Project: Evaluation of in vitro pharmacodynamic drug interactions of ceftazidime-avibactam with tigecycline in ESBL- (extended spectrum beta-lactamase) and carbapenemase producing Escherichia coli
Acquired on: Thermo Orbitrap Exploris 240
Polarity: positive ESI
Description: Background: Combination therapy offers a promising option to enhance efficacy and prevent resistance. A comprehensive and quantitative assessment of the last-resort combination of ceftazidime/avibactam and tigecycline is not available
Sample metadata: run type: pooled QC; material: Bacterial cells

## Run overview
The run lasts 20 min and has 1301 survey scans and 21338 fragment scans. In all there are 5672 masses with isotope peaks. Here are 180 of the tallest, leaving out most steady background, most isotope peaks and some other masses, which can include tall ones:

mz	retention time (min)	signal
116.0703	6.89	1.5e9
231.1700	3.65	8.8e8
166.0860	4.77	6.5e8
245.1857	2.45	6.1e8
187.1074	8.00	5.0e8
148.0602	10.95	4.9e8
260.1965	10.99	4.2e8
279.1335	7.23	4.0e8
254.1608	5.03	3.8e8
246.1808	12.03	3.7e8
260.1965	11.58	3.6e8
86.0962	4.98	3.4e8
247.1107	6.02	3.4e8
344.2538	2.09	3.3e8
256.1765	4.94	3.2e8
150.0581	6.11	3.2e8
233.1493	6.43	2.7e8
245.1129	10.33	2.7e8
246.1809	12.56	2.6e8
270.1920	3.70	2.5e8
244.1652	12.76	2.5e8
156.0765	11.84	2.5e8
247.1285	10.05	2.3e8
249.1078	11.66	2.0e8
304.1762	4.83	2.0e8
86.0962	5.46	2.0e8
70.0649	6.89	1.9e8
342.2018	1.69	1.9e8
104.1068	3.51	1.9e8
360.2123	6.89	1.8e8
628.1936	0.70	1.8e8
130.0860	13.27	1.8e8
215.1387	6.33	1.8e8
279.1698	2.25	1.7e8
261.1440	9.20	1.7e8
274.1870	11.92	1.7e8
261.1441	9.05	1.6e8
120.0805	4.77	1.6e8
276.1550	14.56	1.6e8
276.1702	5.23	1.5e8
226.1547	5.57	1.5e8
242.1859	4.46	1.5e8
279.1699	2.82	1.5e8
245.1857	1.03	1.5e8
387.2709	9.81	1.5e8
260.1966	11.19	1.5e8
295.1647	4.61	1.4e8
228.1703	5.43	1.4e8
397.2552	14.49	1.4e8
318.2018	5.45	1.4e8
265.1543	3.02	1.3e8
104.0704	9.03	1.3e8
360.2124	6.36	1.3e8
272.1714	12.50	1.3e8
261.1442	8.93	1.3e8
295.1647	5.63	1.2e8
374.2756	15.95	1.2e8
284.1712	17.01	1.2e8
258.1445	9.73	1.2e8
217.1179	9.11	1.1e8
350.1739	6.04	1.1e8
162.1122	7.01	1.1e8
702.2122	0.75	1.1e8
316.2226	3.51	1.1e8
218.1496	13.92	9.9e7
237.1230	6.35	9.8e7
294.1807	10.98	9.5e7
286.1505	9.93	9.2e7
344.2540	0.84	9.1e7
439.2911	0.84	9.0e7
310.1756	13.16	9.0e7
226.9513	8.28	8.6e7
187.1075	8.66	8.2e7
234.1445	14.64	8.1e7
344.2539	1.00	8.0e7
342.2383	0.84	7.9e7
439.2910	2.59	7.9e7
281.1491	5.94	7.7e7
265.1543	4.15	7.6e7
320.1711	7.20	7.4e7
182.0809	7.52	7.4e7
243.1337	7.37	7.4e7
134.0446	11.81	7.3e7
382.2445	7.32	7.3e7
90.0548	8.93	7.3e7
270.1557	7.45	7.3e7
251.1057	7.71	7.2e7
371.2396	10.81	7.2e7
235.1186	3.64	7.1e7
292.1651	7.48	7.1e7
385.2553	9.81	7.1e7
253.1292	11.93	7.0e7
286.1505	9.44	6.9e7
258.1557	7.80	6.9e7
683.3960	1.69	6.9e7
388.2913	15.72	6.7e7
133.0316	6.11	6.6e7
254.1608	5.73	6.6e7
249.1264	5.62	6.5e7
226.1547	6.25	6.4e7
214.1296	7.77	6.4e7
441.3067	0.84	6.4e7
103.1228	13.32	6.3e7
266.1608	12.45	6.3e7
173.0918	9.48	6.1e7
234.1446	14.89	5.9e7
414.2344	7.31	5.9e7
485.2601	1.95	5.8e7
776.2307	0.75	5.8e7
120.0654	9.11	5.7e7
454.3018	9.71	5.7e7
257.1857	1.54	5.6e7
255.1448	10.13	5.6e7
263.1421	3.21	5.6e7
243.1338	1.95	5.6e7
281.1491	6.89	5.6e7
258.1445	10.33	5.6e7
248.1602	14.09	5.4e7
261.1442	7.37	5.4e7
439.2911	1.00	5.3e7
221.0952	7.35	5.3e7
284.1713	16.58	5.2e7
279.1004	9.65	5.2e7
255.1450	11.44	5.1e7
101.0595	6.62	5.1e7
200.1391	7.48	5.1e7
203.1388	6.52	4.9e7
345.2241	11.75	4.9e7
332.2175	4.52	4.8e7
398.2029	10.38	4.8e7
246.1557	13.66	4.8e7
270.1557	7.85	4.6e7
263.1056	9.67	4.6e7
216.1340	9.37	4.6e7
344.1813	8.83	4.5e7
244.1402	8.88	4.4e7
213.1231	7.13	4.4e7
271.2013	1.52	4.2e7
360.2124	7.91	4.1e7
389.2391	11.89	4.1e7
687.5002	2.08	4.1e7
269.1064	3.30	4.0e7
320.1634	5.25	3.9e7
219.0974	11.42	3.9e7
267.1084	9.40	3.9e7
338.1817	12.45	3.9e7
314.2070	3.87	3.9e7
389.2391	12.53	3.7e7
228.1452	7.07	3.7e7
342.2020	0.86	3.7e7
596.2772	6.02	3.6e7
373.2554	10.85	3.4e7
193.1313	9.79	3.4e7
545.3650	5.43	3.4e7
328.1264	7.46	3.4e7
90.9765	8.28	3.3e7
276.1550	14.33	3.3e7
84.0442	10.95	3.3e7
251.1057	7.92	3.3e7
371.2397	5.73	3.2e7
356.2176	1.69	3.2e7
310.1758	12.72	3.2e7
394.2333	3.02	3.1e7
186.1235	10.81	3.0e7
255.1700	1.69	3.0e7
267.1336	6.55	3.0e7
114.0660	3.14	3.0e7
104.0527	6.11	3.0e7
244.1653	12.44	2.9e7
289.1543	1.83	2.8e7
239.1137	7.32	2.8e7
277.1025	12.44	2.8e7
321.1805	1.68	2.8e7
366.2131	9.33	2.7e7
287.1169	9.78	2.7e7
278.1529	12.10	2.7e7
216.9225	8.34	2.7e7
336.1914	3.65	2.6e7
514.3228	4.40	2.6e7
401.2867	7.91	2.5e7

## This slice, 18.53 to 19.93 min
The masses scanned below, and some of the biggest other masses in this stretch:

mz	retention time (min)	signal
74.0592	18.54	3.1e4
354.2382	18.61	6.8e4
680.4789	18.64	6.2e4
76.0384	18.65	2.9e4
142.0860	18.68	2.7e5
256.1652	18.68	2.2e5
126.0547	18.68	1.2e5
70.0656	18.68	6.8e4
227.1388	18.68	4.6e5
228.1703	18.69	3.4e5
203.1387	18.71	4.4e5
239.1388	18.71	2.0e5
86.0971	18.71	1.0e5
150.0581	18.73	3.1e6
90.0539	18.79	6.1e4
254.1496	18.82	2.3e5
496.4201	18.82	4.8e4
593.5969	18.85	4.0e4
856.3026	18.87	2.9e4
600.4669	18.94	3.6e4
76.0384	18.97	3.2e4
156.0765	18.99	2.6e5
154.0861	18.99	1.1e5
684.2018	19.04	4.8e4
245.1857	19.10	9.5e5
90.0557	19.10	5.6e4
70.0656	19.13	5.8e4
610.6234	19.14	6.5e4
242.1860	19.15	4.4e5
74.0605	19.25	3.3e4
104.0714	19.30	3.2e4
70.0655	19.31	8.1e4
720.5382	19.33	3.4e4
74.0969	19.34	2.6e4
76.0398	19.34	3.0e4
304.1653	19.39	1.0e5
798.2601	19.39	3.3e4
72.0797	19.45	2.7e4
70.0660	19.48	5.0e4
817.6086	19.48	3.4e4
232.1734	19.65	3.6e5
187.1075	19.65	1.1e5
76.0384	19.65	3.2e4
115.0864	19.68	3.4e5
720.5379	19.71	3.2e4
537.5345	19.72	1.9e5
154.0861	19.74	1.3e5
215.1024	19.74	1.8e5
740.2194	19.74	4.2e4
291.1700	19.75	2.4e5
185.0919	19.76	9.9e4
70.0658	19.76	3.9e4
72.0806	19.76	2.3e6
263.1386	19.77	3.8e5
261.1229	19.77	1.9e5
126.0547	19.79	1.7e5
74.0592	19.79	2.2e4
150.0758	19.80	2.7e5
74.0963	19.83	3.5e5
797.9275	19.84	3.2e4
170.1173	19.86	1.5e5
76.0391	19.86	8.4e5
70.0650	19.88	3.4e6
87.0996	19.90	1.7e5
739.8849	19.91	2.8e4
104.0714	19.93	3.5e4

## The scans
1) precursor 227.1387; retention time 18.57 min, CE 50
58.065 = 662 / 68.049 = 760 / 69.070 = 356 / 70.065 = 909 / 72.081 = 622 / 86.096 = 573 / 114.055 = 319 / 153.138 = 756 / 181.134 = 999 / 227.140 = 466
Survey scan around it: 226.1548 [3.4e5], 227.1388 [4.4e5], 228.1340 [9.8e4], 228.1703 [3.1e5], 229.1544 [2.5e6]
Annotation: Ion C11H19N2O3+, likely [M+H]+ of C11H18N2O3; structure open.
Peak formulas, by exact mass:
58.065: C3H8N+
68.049: C4H6N+
69.070: C5H9+
70.065: C4H8N+
72.081: C4H10N+
86.096: C5H12N+
114.055: C5H8NO2+
153.138: C9H17N2+
181.134: C10H17N2O+
227.140: precursor
Chance of each structure for C11H18N2O3 [M+H]+:
0.12 cyclo(L-Leu-L-4-Hyp), CC(C)CC1NC(=O)C2CC(O)CN2C1=O
0.10 CC(C)CC1NC(=O)C2C(O)CCN2C1=O
0.07 CCC(C)C1NC(=O)C2C(O)CCN2C1=O
0.04 CCC(C)C1NC(=O)C2CCC(O)N2C1=O
0.04 Staphyloamide A, CCC(C)C1NC(=O)C2(O)CCCN2C1=O
0.63 something else

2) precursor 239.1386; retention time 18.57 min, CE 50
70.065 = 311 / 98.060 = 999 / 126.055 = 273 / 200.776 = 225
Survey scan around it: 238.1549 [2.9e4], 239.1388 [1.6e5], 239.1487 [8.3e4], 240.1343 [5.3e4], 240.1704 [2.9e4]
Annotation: Ion formula C12H19N2O3+; adduct and structure open.
Peak formulas, by exact mass:
70.065: C4H8N+
98.060: C5H8NO+
126.055: C6H8NO2+
Chance of each structure for C12H18N2O3 [M+H]+:
0.14 O=C1CCCN1CC(=O)N1CC(O)(C2CC2)C1
0.86 something else

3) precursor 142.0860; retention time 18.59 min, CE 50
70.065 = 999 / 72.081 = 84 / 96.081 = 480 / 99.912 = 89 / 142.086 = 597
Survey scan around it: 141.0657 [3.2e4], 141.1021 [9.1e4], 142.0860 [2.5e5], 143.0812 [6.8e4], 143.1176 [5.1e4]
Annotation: Ion formula C7H12NO2+; adduct and structure open.
Peak formulas, by exact mass:
70.065: C4H8N+
72.081: C4H10N+
96.081: C6H10N+
142.086: precursor

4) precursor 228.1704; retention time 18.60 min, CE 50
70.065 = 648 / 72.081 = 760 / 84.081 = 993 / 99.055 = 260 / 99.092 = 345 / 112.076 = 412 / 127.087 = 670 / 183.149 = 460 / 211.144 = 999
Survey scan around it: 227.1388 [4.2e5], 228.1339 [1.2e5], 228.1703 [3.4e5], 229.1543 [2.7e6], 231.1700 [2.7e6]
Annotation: Ion formula C11H22N3O2+; adduct and structure open.
Peak formulas, by exact mass:
70.065: C4H8N+
72.081: C4H10N+
84.081: C5H10N+
99.055: C4H7N2O+
99.092: C5H11N2+
112.076: C6H10NO+
127.087: C6H11N2O+
183.149: C10H19N2O+
211.144: C11H19N2O2+

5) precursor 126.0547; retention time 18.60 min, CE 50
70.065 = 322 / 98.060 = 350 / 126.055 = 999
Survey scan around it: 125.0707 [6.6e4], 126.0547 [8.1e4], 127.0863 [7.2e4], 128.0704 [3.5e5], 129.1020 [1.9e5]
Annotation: Ion formula C6H8NO2+; adduct and structure open.
Peak formulas, by exact mass:
70.065: C4H8N+
98.060: C5H8NO+
126.055: precursor

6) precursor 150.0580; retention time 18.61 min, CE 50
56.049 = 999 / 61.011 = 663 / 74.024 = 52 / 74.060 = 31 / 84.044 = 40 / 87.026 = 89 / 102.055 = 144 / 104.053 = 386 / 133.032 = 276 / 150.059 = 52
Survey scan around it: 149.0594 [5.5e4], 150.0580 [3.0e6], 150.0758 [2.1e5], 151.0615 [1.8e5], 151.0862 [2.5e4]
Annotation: Neutral formula C5H11NO2S ([M+H]+); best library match Methionine, SMILES CSCCC(N)C(=O)O. Regioisomers cannot be ruled out by MS2.
Peak formulas, by exact mass:
56.049: C3H6N+
61.011: C2H5S+
74.024: C2H4NO2+
74.060: C3H8NO+
84.044: C4H6NO+
87.026: C4H7S+
102.055: C4H8NO2+
104.053: C4H10NS+
133.032: C5H9O2S+
150.059: precursor

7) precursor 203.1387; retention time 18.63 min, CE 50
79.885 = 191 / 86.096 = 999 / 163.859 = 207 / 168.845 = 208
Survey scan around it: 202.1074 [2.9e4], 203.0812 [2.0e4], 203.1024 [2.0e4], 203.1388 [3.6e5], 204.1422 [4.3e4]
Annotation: Ion formula C9H19N2O3+; adduct and structure open. Likely class: Carboxylic acids and derivatives.
Peak formulas, by exact mass:
86.096: C5H12N+

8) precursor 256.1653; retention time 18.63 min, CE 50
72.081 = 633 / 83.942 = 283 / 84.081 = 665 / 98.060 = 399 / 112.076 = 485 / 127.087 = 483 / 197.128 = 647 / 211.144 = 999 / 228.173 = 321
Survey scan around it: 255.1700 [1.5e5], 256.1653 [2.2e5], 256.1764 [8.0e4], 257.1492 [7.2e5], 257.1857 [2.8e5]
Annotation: Ion formula C12H22N3O3+; adduct and structure open.
Peak formulas, by exact mass:
72.081: C4H10N+
84.081: C5H10N+
98.060: C5H8NO+
112.076: C6H10NO+
127.087: C6H11N2O+
197.128: C10H17N2O2+
211.144: C11H19N2O2+

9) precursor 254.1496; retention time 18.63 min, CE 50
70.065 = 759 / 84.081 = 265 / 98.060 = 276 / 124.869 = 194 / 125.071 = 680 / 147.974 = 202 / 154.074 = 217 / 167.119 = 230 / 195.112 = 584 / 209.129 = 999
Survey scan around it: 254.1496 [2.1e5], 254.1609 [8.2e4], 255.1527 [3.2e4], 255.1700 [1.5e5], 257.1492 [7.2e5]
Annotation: Ion formula C12H20N3O3+; adduct and structure open.
Peak formulas, by exact mass:
70.065: C4H8N+
84.081: C5H10N+
98.060: C5H8NO+
125.071: C6H9N2O+
154.074: C7H10N2O2+•
167.119: C9H15N2O+
195.112: C10H15N2O2+
209.129: C11H17N2O2+

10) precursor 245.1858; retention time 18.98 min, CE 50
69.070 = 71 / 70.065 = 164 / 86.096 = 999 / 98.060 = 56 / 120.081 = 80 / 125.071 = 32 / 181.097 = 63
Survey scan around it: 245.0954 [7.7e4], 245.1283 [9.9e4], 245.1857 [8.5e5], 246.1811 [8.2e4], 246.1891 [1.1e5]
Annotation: Tentatively H-Leu-Ile-OH, CCC(C)C(NC(=O)C(N)CC(C)C)C(=O)O or a related isomer (C12H24N2O3, [M+H]+). Likely class: Carboxylic acids and derivatives.
Peak formulas, by exact mass:
69.070: C5H9+
70.065: C4H8N+
86.096: C5H12N+
98.060: C5H8NO+
120.081: C8H10N+

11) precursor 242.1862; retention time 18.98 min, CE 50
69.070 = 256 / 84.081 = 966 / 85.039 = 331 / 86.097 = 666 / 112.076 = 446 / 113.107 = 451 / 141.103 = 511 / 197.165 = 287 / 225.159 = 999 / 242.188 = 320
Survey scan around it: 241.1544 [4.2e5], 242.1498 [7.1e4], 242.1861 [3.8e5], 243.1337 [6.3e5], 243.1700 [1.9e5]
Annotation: Ion C12H24N3O2+, likely [M+H]+ of C12H23N3O2; structure open.
Peak formulas, by exact mass:
69.070: C5H9+
84.081: C5H10N+
85.039: C3H5N2O+
86.097: C5H12N+
112.076: C6H10NO+
113.107: C6H13N2+
141.103: C7H13N2O+
197.165: C11H21N2O+
225.159: C12H21N2O2+
242.188: precursor
Chance of each structure for C12H23N3O2 [M+H]+:
0.34 3-(4-aminobutyl)-6-(2-methylpropyl)piperazine-2,5-dione, CC(C)CC1NC(=O)C(CCCCN)NC1=O
0.12 3-(4-aminobutyl)-6-[(2S)-butan-2-yl]piperazine-2,5-dione, CCC(C)C1NC(=O)C(CCCCN)NC1=O (in silico)
0.54 something else

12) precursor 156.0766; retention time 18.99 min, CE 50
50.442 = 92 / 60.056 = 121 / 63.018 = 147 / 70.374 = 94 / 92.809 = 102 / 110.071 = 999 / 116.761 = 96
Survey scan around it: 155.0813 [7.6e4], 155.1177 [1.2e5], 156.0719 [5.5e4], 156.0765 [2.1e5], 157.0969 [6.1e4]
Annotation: Ion C6H10N3O2+, likely [M+H]+ of C6H9N3O2; structure open.
Peak formulas, by exact mass:
110.071: C5H8N3+
Chance of each structure for C6H9N3O2 [M+H]+:
0.36 2-(2-amino-1H-imidazol-5-yl)propanoic acid, CC(C(=O)O)c1cnc(N)[nH]1
0.13 histidine, NC(Cc1c[nH]cn1)C(=O)O
0.03 Cc1[nH]c(N)nc1CC(=O)O (in silico)
0.48 something else

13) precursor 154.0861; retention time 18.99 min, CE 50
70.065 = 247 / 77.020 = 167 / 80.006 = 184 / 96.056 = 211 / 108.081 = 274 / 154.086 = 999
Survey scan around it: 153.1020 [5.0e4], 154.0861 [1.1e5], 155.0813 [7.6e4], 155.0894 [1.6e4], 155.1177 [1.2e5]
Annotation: Ion C8H12NO2+, likely [M+H]+ of C8H11NO2; structure open.
Peak formulas, by exact mass:
70.065: C4H8N+
108.081: C7H10N+
154.086: precursor
Chance of each structure for C8H11NO2 [M+H]+:
0.10 2-[[(Z)-but-2-enylidene]amino]but-2-enoic acid, CC=CC=NC(=CC)C(=O)O
0.05 3,4-dimethyl-1H-pyridine-4-carboxylic acid, CC1=CNC=CC1(C)C(=O)O
0.85 something else

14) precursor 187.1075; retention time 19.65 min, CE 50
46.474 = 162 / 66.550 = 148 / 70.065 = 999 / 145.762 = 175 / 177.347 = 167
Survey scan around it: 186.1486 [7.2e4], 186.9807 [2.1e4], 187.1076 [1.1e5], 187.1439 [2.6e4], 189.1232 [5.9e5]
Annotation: Ion C8H15N2O3+, likely [M+H]+ of C8H14N2O3; structure open. Likely class: Carboxylic acids and derivatives. A better scan would help confirm this.
Peak formulas, by exact mass:
70.065: C4H8N+
Chance of each structure for C8H14N2O3 [M+H]+:
0.31 Alanyl-proline, CC(N)C(=O)N1CCCC1C(=O)O
0.04 Methyl prolylglycinate, COC(=O)CNC(=O)C1CCCN1
0.65 something else

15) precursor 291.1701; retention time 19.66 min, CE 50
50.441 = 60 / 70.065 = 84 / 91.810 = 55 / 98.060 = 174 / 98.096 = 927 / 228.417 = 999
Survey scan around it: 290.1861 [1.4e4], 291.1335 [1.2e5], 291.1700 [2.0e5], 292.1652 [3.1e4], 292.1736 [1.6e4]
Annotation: Ion formula C16H23N2O3+; adduct and structure open. Likely class: Benzene and substituted derivatives.
Peak formulas, by exact mass:
70.065: C4H8N+
98.060: C5H8NO+
98.096: C6H12N+

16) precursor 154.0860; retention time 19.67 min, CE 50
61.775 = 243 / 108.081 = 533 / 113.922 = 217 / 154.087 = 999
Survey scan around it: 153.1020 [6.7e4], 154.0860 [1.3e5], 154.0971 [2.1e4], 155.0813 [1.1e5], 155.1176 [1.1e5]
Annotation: Ion formula C8H12NO2+; adduct and structure open. A better scan would help confirm this.
Peak formulas, by exact mass:
108.081: C7H10N+
154.087: precursor

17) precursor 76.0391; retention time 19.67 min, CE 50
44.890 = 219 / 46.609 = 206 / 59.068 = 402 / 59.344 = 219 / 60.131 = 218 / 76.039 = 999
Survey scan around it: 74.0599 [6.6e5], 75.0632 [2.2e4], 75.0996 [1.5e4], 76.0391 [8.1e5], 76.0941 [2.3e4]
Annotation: Tentative composition C2H6NO2+. A better scan would help confirm this.

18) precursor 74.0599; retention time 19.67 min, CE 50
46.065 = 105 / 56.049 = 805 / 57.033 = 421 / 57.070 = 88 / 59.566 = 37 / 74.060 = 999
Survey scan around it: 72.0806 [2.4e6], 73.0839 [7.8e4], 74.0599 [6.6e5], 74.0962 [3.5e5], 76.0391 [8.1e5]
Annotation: Ion C3H8NO+, likely [M+H]+ of C3H7NO; structure open.
Peak formulas, by exact mass:
46.065: C2H8N+
56.049: C3H6N+
57.033: C3H5O+
74.060: precursor
Chance of each structure for C3H7NO [M+H]+:
0.39 Aminoacetone, CC(=O)CN
0.09 Propanamide, CCC(N)=O
0.03 2-aminoprop-2-en-1-ol, C=C(N)CO
0.49 something else

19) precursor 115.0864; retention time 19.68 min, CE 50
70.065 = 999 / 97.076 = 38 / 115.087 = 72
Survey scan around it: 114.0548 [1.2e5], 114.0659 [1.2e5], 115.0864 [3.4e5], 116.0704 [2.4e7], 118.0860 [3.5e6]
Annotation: Ion formula C5H11N2O+; adduct and structure open. Likely class: Carboxylic acids and derivatives.
Peak formulas, by exact mass:
70.065: C4H8N+
115.087: precursor
Chance of each structure:
0.27 3-aminopiperidin-2-one, NC1CCCNC1=O as [M+H]+
0.27 Ornithine, NCCCC(N)C(=O)O as [M+H-H2O]+
0.07 prolinamide, NC(=O)C1CCCN1 as [M+H]+
0.39 something else

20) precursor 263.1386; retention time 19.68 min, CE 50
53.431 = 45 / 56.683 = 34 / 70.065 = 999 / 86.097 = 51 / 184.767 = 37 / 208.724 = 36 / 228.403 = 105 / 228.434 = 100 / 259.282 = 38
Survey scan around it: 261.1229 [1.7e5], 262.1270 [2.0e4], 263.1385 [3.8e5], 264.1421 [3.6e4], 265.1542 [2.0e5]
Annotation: Tentative composition C14H19N2O3+.
Peak formulas, by exact mass:
70.065: C4H8N+
86.097: C5H12N+
Chance of each structure for C14H18N2O3 [M+H]+:
0.29 Prolylyphenylalanine, O=C(O)C(Cc1ccccc1)NC(=O)C1CCCN1
0.71 something else

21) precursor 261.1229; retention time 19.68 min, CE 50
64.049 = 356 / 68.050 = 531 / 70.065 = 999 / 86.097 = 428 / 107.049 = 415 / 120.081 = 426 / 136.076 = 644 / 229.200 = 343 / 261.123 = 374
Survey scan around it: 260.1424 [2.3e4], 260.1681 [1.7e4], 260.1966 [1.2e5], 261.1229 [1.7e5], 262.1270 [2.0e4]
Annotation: [M+H]+ of C14H16N2O3; probably cyclo(tyrosyl-prolyl), O=C1NC(Cc2ccc(O)cc2)C(=O)N2CCCC12 or a near isomer. Likely class: Carboxylic acids and derivatives.
Peak formulas, by exact mass:
68.050: C4H6N+
70.065: C4H8N+
86.097: C5H12N+
107.049: C7H7O+
120.081: C8H10N+
136.076: C8H10NO+
261.123: precursor
Chance of each structure for C14H16N2O3 [M+H]+:
0.36 cyclo(tyrosyl-prolyl), O=C1NC(Cc2ccc(O)cc2)C(=O)N2CCCC12
0.04 O=C1NC2CCCN(C2=O)C1Cc1ccc(O)cc1
0.60 something else

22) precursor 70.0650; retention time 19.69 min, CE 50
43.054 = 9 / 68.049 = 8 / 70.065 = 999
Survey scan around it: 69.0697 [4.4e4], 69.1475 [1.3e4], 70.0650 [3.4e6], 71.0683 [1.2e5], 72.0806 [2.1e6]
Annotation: Ion formula C4H8N+; adduct and structure open. Possibly formed in the source.
Peak formulas, by exact mass:
43.054: C3H7+
70.065: precursor

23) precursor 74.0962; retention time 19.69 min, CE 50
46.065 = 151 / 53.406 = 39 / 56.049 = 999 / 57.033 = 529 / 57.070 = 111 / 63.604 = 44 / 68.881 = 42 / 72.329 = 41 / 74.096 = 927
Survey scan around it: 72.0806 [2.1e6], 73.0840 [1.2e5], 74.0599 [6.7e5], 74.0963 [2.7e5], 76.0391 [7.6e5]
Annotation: Ion C4H12N+, likely [M+H]+ of C4H11N; structure open. The spectrum may be mixed.

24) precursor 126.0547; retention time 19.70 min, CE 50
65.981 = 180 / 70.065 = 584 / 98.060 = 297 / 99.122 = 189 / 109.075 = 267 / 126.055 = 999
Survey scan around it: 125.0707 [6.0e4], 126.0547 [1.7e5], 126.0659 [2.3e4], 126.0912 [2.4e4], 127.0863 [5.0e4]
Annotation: Ion C6H8NO2+, likely [M+H]+ of C6H7NO2; structure open.
Peak formulas, by exact mass:
70.065: C4H8N+
98.060: C5H8NO+
126.055: precursor

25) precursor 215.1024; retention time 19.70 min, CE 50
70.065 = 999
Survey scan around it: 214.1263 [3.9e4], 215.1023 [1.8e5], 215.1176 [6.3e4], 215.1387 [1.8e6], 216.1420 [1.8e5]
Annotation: Ion C9H15N2O4+, likely [M+H]+ of C9H14N2O4; structure open. The spectrum may be mixed.
Peak formulas, by exact mass:
70.065: C4H8N+

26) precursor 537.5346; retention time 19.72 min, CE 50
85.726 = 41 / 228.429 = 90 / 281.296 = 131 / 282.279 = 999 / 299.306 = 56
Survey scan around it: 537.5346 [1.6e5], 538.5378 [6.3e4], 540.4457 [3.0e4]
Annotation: Ion C34H69N2O2+, likely [M+H]+ of C34H68N2O2; structure open.
Peak formulas, by exact mass:
281.296: C18H37N2+
282.279: C18H36NO+
299.306: C18H39N2O+
Chance of each structure for C34H68N2O2 [M+H]+:
0.56 N-[2-(hexadecanoylamino)ethyl]hexadecanamide, CCCCCCCCCCCCCCCC(=O)NCCNC(=O)CCCCCCCCCCCCCCC
0.04 2-hexyl-N-[2-(2-hexyldecanoylamino)ethyl]decanamide, CCCCCCCCC(CCCCCC)C(=O)NCCNC(=O)C(CCCCCC)CCCCCCCC
0.40 something else

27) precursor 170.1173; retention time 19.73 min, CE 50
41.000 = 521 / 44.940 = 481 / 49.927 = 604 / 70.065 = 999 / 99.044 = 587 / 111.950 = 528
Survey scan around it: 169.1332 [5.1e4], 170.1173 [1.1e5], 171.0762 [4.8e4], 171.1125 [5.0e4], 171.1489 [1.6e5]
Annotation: Ion C9H16NO2+, likely [M+H]+ of C9H15NO2; structure open.

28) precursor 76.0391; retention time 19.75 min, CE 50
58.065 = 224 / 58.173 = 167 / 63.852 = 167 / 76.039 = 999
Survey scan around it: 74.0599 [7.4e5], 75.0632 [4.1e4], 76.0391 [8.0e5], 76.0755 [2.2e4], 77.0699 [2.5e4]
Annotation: Tentative composition C2H6NO2+. A better scan would help confirm this.

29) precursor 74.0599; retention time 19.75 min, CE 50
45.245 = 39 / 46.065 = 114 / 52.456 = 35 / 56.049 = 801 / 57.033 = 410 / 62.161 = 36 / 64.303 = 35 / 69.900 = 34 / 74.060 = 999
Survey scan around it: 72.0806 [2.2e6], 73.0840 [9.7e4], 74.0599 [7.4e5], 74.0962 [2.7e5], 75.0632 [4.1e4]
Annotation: Ion C3H8NO+, likely [M+H]+ of C3H7NO; structure open.
Peak formulas, by exact mass:
46.065: C2H8N+
56.049: C3H6N+
57.033: C3H5O+
74.060: precursor
Chance of each structure for C3H7NO [M+H]+:
0.39 Aminoacetone, CC(=O)CN
0.09 Propanamide, CCC(N)=O
0.03 2-aminoprop-2-en-1-ol, C=C(N)CO
0.49 something else

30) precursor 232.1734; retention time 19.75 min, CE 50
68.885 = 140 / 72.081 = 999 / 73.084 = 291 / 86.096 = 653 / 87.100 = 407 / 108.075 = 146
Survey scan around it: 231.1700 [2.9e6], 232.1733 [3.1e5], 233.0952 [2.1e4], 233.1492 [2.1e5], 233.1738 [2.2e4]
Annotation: Tentatively ValylIsoleucine, CCC(C)C(NC(=O)C(N)C(C)C)C(=O)O or a related isomer (C11H22N2O3, [M+H]+). Likely class: Carboxylic acids and derivatives. What was isolated is the M+1 isotope of that ion.

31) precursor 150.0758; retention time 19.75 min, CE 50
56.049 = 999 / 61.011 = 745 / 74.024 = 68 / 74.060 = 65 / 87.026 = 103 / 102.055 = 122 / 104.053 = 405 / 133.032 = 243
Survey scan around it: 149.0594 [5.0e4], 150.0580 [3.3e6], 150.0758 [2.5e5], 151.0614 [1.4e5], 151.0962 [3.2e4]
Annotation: Ion C5H12NO4+, likely [M+H]+ of C5H11NO4; structure open. Much of the strong signal is not assigned to this ion. The spectrum may be mixed.

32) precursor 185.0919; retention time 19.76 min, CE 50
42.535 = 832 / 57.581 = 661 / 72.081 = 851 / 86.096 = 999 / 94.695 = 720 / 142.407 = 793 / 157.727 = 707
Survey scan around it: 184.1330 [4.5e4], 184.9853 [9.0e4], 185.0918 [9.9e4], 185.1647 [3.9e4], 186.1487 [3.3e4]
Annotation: Ion C8H13N2O3+, likely [M+H]+ of C8H12N2O3; structure open. Much of the strong signal is not assigned to this ion. The spectrum may be mixed.

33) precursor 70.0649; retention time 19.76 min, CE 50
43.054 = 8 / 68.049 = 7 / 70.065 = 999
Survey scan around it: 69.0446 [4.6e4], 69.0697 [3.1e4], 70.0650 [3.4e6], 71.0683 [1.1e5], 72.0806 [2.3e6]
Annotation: Ion formula C4H8N+; adduct and structure open.
Peak formulas, by exact mass:
43.054: C3H7+
70.065: precursor

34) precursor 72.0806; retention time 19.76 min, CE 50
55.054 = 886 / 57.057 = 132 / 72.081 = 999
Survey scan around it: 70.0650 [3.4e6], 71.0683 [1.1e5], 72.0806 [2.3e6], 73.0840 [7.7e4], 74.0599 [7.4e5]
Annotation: Ion formula C4H10N+; adduct and structure open. Possibly formed in the source.
Peak formulas, by exact mass:
55.054: C4H7+
72.081: precursor

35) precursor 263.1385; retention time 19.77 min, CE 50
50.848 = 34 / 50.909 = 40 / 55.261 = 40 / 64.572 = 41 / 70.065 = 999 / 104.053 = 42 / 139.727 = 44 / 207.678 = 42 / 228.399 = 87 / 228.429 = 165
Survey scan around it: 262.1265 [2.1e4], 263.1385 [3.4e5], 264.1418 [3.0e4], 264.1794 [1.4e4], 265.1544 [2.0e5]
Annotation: Ion C14H19N2O3+, likely [M+H]+ of C14H18N2O3; structure open. A better scan would help confirm this.
Peak formulas, by exact mass:
70.065: C4H8N+
Chance of each structure for C14H18N2O3 [M+H]+:
0.29 Prolylyphenylalanine, O=C(O)C(Cc1ccccc1)NC(=O)C1CCCN1
0.71 something else

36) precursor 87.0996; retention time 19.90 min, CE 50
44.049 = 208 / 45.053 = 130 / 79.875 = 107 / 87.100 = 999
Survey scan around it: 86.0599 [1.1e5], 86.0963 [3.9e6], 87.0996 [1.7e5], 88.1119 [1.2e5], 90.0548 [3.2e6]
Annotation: Ion formula C5H12N+; adduct and structure open. What was isolated is the M+1 isotope of that ion.

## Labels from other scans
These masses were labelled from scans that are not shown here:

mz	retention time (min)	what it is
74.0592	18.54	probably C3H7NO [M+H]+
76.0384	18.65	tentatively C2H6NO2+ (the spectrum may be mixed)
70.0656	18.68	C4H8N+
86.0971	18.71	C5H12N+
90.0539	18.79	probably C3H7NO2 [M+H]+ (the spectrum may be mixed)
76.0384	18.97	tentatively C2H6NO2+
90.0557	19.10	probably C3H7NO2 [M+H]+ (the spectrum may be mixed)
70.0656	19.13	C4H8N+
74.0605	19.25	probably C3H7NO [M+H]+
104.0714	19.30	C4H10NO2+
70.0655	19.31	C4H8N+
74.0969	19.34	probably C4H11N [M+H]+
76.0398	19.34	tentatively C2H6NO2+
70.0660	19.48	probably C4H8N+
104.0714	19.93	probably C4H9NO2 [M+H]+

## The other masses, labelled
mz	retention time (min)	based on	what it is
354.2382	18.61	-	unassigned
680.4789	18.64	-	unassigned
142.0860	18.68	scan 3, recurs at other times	C7H12NO2+ (perhaps background, or a peak's tail)
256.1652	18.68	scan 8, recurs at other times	C12H22N3O3+ (perhaps background, or a peak's tail)
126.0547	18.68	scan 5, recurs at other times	C6H8NO2+ (perhaps background, or a peak's tail)
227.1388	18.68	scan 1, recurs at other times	probably C11H18N2O3 [M+H]+ (perhaps background, or a peak's tail)
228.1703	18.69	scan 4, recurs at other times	C11H22N3O2+ (perhaps background, or a peak's tail)
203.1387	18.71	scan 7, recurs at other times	C9H19N2O3+ (perhaps background, or a peak's tail)
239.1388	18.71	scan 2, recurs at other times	C12H19N2O3+ (perhaps background, or a peak's tail)
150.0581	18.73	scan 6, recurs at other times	putatively Methionine, C5H11NO2S [M+H]+ (perhaps background, or a peak's tail)
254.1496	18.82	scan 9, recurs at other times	C12H20N3O3+ (perhaps background, or a peak's tail)
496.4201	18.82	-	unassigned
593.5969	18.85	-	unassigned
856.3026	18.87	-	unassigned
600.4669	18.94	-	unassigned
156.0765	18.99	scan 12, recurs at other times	probably C6H9N3O2 [M+H]+ (perhaps background, or a peak's tail)
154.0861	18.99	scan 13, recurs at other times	probably C8H11NO2 [M+H]+ (perhaps background, or a peak's tail)
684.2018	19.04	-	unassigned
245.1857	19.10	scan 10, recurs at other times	tentatively H-Leu-Ile-OH or an isomer, C12H24N2O3 [M+H]+ (perhaps background, or a peak's tail)
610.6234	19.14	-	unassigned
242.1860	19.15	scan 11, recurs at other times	probably C12H23N3O2 [M+H]+ (perhaps background, or a peak's tail)
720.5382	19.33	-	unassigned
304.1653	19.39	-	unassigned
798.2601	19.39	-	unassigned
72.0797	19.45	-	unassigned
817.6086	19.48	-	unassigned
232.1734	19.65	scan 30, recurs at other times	perhaps an isotope peak of C11H23N2O3+ (perhaps background, or a peak's tail)
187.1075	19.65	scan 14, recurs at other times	probably C8H14N2O3 [M+H]+ (perhaps background, or a peak's tail)
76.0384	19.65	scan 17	tentatively C2H6NO2+
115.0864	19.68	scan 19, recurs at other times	C5H11N2O+ (perhaps background, or a peak's tail)
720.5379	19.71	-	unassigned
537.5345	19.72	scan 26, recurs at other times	probably C34H68N2O2 [M+H]+ (perhaps background, or a peak's tail)
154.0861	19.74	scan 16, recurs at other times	probably C8H12NO2+ (perhaps background, or a peak's tail)
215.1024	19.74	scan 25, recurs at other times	probably C9H14N2O4 [M+H]+ (the spectrum may be mixed) (perhaps background, or a peak's tail)
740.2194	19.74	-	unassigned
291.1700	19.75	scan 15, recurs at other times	C16H23N2O3+ (perhaps background, or a peak's tail)
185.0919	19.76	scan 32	probably C8H12N2O3 [M+H]+ (the spectrum may be mixed)
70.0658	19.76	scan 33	C4H8N+
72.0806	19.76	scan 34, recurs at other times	C4H10N+ (perhaps background, or a peak's tail)
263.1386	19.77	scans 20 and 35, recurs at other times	probably C14H18N2O3 [M+H]+ (perhaps background, or a peak's tail)
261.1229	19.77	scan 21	likely cyclo(tyrosyl-prolyl) or an isomer, C14H16N2O3 [M+H]+
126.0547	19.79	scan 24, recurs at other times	probably C6H7NO2 [M+H]+ (perhaps background, or a peak's tail)
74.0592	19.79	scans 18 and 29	probably C3H7NO [M+H]+
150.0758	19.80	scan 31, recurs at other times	probably C5H11NO4 [M+H]+ (the spectrum may be mixed) (perhaps background, or a peak's tail)
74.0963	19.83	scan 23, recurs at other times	probably C4H11N [M+H]+ (the spectrum may be mixed) (perhaps background, or a peak's tail)
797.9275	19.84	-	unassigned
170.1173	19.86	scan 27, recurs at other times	probably C9H15NO2 [M+H]+ (perhaps background, or a peak's tail)
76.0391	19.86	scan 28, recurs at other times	tentatively C2H6NO2+ (perhaps background, or a peak's tail)
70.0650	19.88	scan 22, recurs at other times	C4H8N+ (perhaps background, or a peak's tail)
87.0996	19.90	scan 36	perhaps an isotope peak of C5H12N+
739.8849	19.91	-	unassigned